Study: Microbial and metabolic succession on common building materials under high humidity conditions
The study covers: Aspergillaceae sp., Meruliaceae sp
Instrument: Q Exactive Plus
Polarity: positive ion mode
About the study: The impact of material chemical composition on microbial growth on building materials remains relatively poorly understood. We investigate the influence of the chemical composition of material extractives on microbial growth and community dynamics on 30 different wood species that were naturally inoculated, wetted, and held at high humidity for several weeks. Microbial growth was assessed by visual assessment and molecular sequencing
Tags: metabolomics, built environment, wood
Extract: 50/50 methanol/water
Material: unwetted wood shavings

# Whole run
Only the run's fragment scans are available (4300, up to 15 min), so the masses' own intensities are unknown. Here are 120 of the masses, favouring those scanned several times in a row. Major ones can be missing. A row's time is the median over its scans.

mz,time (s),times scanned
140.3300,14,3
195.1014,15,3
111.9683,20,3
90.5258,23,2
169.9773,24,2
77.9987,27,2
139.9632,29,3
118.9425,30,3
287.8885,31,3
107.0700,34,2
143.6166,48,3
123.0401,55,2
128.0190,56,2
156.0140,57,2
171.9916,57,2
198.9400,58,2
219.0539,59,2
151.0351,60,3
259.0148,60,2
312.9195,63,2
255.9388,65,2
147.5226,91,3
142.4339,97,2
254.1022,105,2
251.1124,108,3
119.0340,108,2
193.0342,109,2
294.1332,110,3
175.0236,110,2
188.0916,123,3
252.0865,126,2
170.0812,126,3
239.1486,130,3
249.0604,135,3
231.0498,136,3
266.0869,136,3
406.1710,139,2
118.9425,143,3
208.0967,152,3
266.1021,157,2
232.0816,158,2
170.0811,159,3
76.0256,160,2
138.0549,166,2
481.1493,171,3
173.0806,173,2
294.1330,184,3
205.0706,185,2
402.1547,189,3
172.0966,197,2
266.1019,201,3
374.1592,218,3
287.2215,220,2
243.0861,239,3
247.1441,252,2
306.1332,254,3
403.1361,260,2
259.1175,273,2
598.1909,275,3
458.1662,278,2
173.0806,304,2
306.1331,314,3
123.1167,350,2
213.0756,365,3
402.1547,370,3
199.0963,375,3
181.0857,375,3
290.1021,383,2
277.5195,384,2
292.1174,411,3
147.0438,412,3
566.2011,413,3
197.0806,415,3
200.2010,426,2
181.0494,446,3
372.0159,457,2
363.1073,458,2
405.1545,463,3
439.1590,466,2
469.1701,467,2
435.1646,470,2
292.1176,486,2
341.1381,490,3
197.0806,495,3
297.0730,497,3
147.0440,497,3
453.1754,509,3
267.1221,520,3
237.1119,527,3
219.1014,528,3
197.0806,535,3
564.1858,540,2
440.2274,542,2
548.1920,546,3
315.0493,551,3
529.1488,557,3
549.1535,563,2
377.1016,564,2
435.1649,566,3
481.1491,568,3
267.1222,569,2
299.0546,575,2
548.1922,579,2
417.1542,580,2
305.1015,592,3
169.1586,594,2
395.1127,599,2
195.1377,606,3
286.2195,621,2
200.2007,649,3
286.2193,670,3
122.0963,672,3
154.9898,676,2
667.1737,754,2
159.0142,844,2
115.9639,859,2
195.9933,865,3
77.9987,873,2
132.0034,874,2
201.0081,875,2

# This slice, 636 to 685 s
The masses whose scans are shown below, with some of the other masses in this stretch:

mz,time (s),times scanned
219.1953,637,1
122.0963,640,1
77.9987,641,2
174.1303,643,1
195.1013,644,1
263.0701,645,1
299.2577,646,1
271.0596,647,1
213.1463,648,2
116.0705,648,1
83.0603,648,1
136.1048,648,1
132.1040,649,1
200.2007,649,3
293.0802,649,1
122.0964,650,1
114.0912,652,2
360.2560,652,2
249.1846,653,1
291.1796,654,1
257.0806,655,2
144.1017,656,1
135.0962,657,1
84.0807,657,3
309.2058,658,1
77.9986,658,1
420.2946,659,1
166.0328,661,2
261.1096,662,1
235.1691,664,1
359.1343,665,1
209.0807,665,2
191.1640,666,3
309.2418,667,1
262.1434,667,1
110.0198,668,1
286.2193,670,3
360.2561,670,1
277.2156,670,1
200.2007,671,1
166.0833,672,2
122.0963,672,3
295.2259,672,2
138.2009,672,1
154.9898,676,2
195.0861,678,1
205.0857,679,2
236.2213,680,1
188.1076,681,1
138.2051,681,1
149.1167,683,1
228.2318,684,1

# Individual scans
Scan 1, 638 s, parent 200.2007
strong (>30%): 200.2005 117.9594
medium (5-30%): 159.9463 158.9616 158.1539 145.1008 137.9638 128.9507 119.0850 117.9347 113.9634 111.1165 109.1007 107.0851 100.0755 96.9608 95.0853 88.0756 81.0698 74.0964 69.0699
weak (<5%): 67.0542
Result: C12H26NO+; most likely C12H25NO as [M+H]+. No structure assigned.

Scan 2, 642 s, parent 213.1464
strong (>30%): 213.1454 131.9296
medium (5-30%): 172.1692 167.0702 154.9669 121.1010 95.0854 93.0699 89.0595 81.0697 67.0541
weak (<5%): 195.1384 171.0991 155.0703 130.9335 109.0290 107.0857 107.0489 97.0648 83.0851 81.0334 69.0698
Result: Best ion formula, uncertain: C10H22NaO3+. Another ion of the same compound would help confirm this. Some main peaks are unassigned, so the spectrum may be mixed.

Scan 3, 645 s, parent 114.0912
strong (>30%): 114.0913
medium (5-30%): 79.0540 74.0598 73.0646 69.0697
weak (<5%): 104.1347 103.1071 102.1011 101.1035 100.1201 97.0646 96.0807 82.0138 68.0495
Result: The ion is C6H12NO+. Confidence 1.00.
Fragment ions:
- 68.0495 C4H6N+
- 69.0697 C5H9+
- 73.0646 C4H9O+
- 74.0598 C3H8NO+
- 79.0540 C6H7+
- 96.0807 C6H10N+
- 97.0646 C6H9O+
- 114.0913 precursor

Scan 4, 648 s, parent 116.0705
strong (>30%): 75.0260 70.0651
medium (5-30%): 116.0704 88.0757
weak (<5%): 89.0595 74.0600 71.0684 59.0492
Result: [M+H]+ of C5H9NO2; a weak lead is Proline, O=C(O)C1CCCN1 or something close to it. Confidence 0.68.
Chance of each structure for C5H9NO2 [M+H]+:
- Proline, O=C(O)C1CCCN1 0.34
- none of these 0.66
Fragment ions:
- 59.0492 C3H7O+
- 70.0651 C4H8N+
- 74.0600 C3H8NO+
- 88.0757 C4H10NO+
- 89.0595 C4H9O2+
- 116.0704 precursor

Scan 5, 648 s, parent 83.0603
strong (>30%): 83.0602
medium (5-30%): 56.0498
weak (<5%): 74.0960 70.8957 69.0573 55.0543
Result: C4H7N2+; most likely C4H6N2 as [M+H]+. No structure assigned. Confidence 0.95.
Chance of each structure for C4H6N2 [M+H]+:
- Fomepizole, Cc1cn[nH]c1 0.38
- 4-methylimidazole, Cc1cnc[nH]1 0.07
- none of these 0.55
Fragment ions:
- 56.0498 C3H6N+
- 83.0602 precursor

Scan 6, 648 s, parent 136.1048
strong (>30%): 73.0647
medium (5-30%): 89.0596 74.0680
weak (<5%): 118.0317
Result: [M+H]+ of C6H14O3, probably 2-(2-Ethoxyethoxy)ethanol, CCOCCOCCO. Confidence 0.76. Class: Organooxygen compounds. The selected precursor is its M+1 isotope peak.

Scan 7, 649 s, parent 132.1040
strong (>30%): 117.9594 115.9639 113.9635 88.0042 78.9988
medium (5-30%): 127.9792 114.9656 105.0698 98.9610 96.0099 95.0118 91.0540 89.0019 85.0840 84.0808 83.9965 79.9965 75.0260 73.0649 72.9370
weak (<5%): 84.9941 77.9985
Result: Small ions: 73.0649 C4H9O+.

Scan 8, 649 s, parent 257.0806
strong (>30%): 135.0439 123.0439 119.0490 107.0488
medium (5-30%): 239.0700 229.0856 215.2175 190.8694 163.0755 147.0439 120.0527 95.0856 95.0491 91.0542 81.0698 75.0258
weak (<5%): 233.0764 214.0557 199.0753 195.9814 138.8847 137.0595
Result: C15H13O4+; most likely C15H12O4 as [M+H]+. No structure assigned. Confidence 0.97.
Fragment ions:
- 91.0542 C7H7+
- 95.0491 C6H7O+
- 107.0488 C7H7O+
- 119.0490 C8H7O+
- 123.0439 C7H7O2+
- 135.0439 C8H7O2+
- 137.0595 C8H9O2+
- 147.0439 C9H7O2+
- 199.0753 C13H11O2+
- 229.0856 C14H13O3+
- 239.0700 C15H11O3+

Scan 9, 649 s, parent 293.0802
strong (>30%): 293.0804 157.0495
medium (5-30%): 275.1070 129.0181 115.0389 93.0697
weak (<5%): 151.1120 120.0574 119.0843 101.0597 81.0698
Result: Small ions: 157.0495 C7H9O4+, 129.0181 C5H5O4+, 115.0389 C5H7O3+, 93.0697 C7H9+. Formula candidates: C18H13O4+, score 0.65; C10H17N2O6S+, score 0.35.

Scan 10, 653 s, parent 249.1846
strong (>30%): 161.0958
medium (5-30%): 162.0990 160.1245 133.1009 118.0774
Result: The ion is C16H25O2+. May be an in-source fragment. Confidence 0.98.
Fragment ions:
- 118.0774 C9H10+•
- 133.1009 C10H13+
- 161.0958 C11H13O+

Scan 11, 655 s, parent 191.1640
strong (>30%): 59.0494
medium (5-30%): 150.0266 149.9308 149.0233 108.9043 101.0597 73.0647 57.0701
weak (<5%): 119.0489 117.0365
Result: C10H23O3+; most likely C10H22O3 as [M+H]+. No structure assigned. Confidence 0.97. Class: Organooxygen compounds.
Chance of each structure for C10H22O3 [M+H]+:
- 1-(1-butoxypropan-2-yloxy)propan-2-ol, CCCCOCC(C)OCC(C)O 0.17
- 3-(3-butoxypropoxy)propan-1-ol, CCCCOCCCOCCCO (in silico) 0.03
- none of these 0.80
Fragment ions:
- 57.0701 C4H9+
- 59.0494 C3H7O+
- 73.0647 C4H9O+
- 101.0597 C5H9O2+

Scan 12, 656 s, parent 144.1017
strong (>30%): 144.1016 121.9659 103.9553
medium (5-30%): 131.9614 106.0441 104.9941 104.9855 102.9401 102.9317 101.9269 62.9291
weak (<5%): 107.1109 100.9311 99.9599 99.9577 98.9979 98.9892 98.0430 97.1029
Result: The ion is C7H14NO2+. Some main peaks are unassigned, so the spectrum may be mixed.

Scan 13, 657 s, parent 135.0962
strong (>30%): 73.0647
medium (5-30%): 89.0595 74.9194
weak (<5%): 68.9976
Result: Unassigned.

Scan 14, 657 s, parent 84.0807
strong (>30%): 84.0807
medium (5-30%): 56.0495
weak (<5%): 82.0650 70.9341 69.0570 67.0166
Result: C5H10N+; most likely C5H9N as [M+H]+. No structure assigned. Confidence 0.97.
Chance of each structure for C5H9N [M+H]+:
- Pentanenitrile, CCCCC#N 0.16
- 2-Methylbutyronitrile, CCC(C)C#N 0.08
- 2-ethylcyclopropan-1-imine, CCC1CC1=N 0.06
- none of these 0.70
Fragment ions:
- 56.0495 C3H6N+
- 84.0807 precursor

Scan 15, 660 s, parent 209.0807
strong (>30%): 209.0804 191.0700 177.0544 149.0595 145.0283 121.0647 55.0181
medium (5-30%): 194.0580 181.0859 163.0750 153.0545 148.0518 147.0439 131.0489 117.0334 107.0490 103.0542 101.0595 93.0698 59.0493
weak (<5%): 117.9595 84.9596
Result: C11H12O4, [M+H]+: Sinapaldehyde or an isomer (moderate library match). COc1cc(C=CC=O)cc(OC)c1O. Belongs to Phenols.
Fragment ions:
- 55.0181 C3H3O+
- 93.0698 C7H9+
- 103.0542 C8H7+
- 107.0490 C7H7O+
- 117.0334 C8H5O+
- 121.0647 C8H9O+
- 131.0489 C9H7O+
- 145.0283 C9H5O2+
- 147.0439 C9H7O2+
- 149.0595 C9H9O2+
- 153.0545 C8H9O3+
- 177.0544 C10H9O3+
- 191.0700 C11H11O3+
- 209.0804 precursor

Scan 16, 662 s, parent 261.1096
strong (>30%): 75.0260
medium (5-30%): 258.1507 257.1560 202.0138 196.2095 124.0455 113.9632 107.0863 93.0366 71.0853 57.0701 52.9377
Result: The ion is C13H18NaO4+. Another ion of the same compound would help confirm this. Some main peaks are unassigned, so the spectrum may be mixed.

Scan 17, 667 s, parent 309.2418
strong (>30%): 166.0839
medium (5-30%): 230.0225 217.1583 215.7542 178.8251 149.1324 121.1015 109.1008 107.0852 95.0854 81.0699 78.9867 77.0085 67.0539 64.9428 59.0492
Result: Best ion formula, uncertain: C19H33O3+. This scan alone may not settle the call. Some main peaks are unassigned, so the spectrum may be mixed.

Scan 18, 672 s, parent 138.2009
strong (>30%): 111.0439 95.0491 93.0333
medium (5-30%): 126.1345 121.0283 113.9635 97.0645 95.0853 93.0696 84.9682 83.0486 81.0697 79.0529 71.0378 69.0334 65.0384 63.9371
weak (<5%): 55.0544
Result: Unassigned.

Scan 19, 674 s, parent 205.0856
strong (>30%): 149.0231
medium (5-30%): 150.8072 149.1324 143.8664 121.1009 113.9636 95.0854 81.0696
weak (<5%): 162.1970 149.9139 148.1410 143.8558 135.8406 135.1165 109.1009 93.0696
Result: The ion is C12H13O3+. Confidence 0.90.
Fragment ions:
- 81.0696 C6H9+
- 121.1009 C9H13+
- 149.0231 C8H5O3+

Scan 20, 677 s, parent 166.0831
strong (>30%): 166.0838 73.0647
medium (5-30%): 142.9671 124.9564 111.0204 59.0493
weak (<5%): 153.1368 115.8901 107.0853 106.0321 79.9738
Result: Small ions: 73.0647 C4H9O+, 59.0493 C3H7O+.

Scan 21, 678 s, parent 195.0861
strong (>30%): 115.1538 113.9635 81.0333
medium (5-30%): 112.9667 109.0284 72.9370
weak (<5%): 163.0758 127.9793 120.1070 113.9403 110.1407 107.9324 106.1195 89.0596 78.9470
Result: The ion is C7H15O6+. Some main peaks are unassigned, so the spectrum may be mixed.

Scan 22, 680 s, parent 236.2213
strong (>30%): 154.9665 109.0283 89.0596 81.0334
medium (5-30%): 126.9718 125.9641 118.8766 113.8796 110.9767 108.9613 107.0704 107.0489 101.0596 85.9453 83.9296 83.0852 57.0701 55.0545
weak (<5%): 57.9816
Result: Best ion formula, uncertain: C12H30NO3+. This scan alone may not settle the call.

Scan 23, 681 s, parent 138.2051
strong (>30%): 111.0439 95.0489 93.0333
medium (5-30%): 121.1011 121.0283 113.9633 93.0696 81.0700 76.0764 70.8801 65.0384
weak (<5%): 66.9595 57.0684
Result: Unknown.

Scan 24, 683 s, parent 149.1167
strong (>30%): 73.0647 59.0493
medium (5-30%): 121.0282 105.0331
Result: C7H17O3+; most likely C7H16O3 as [M+H]+. No structure assigned. Confidence 0.95. Class: Organooxygen compounds.
Fragment ions:
- 59.0493 C3H7O+
- 73.0647 C4H9O+

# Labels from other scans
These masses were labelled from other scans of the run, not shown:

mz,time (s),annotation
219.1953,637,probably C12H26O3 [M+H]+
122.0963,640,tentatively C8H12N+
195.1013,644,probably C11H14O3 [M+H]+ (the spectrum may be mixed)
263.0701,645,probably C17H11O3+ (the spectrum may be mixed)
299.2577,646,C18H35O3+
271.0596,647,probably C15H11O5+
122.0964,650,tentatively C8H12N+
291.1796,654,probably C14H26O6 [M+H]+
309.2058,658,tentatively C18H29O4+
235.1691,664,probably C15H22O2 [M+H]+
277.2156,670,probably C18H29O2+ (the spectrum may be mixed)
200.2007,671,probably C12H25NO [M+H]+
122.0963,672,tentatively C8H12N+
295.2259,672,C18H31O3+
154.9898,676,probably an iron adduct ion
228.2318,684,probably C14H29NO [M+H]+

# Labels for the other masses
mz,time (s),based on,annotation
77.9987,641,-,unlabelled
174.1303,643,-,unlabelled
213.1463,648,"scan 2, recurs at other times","tentatively C10H22NaO3+ (the spectrum may be mixed) (perhaps background, or a peak's tail)"
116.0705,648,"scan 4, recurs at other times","tentatively Proline or an isomer, C5H9NO2 [M+H]+ (perhaps background, or a peak's tail)"
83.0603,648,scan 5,probably C4H6N2 [M+H]+
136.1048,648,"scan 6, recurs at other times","perhaps an isotope peak of C6H15O3+ (perhaps background, or a peak's tail)"
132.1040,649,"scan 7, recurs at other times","unlabelled (perhaps background, or a peak's tail)"
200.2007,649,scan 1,probably C12H25NO [M+H]+
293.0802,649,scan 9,unlabelled
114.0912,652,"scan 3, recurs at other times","C6H12NO+ (perhaps background, or a peak's tail)"
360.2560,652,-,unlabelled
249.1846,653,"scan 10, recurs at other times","C16H25O2+ (perhaps background, or a peak's tail)"
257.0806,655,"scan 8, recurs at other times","probably C15H12O4 [M+H]+ (perhaps background, or a peak's tail)"
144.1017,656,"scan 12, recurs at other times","probably C7H14NO2+ (the spectrum may be mixed) (perhaps background, or a peak's tail)"
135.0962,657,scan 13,unlabelled
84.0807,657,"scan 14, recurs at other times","probably C5H9N [M+H]+ (perhaps background, or a peak's tail)"
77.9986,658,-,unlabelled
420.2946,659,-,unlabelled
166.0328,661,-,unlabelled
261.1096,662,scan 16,probably C13H18NaO4+ (the spectrum may be mixed)
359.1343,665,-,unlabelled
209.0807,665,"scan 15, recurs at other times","tentatively Sinapaldehyde or an isomer, C11H12O4 [M+H]+ (perhaps background, or a peak's tail)"
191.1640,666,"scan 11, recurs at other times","probably C10H22O3 [M+H]+ (perhaps background, or a peak's tail)"
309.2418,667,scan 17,tentatively C19H33O3+ (the spectrum may be mixed)
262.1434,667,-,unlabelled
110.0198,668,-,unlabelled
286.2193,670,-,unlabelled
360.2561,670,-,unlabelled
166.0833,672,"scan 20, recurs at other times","unlabelled (perhaps background, or a peak's tail)"
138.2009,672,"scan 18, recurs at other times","unlabelled (perhaps background, or a peak's tail)"
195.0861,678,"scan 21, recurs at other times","probably C7H15O6+ (the spectrum may be mixed) (perhaps background, or a peak's tail)"
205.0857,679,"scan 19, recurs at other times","C12H13O3+ (perhaps background, or a peak's tail)"
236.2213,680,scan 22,tentatively C12H30NO3+
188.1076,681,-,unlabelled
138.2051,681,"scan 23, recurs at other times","unlabelled (perhaps background, or a peak's tail)"
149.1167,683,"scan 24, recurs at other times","probably C7H16O3 [M+H]+ (perhaps background, or a peak's tail)"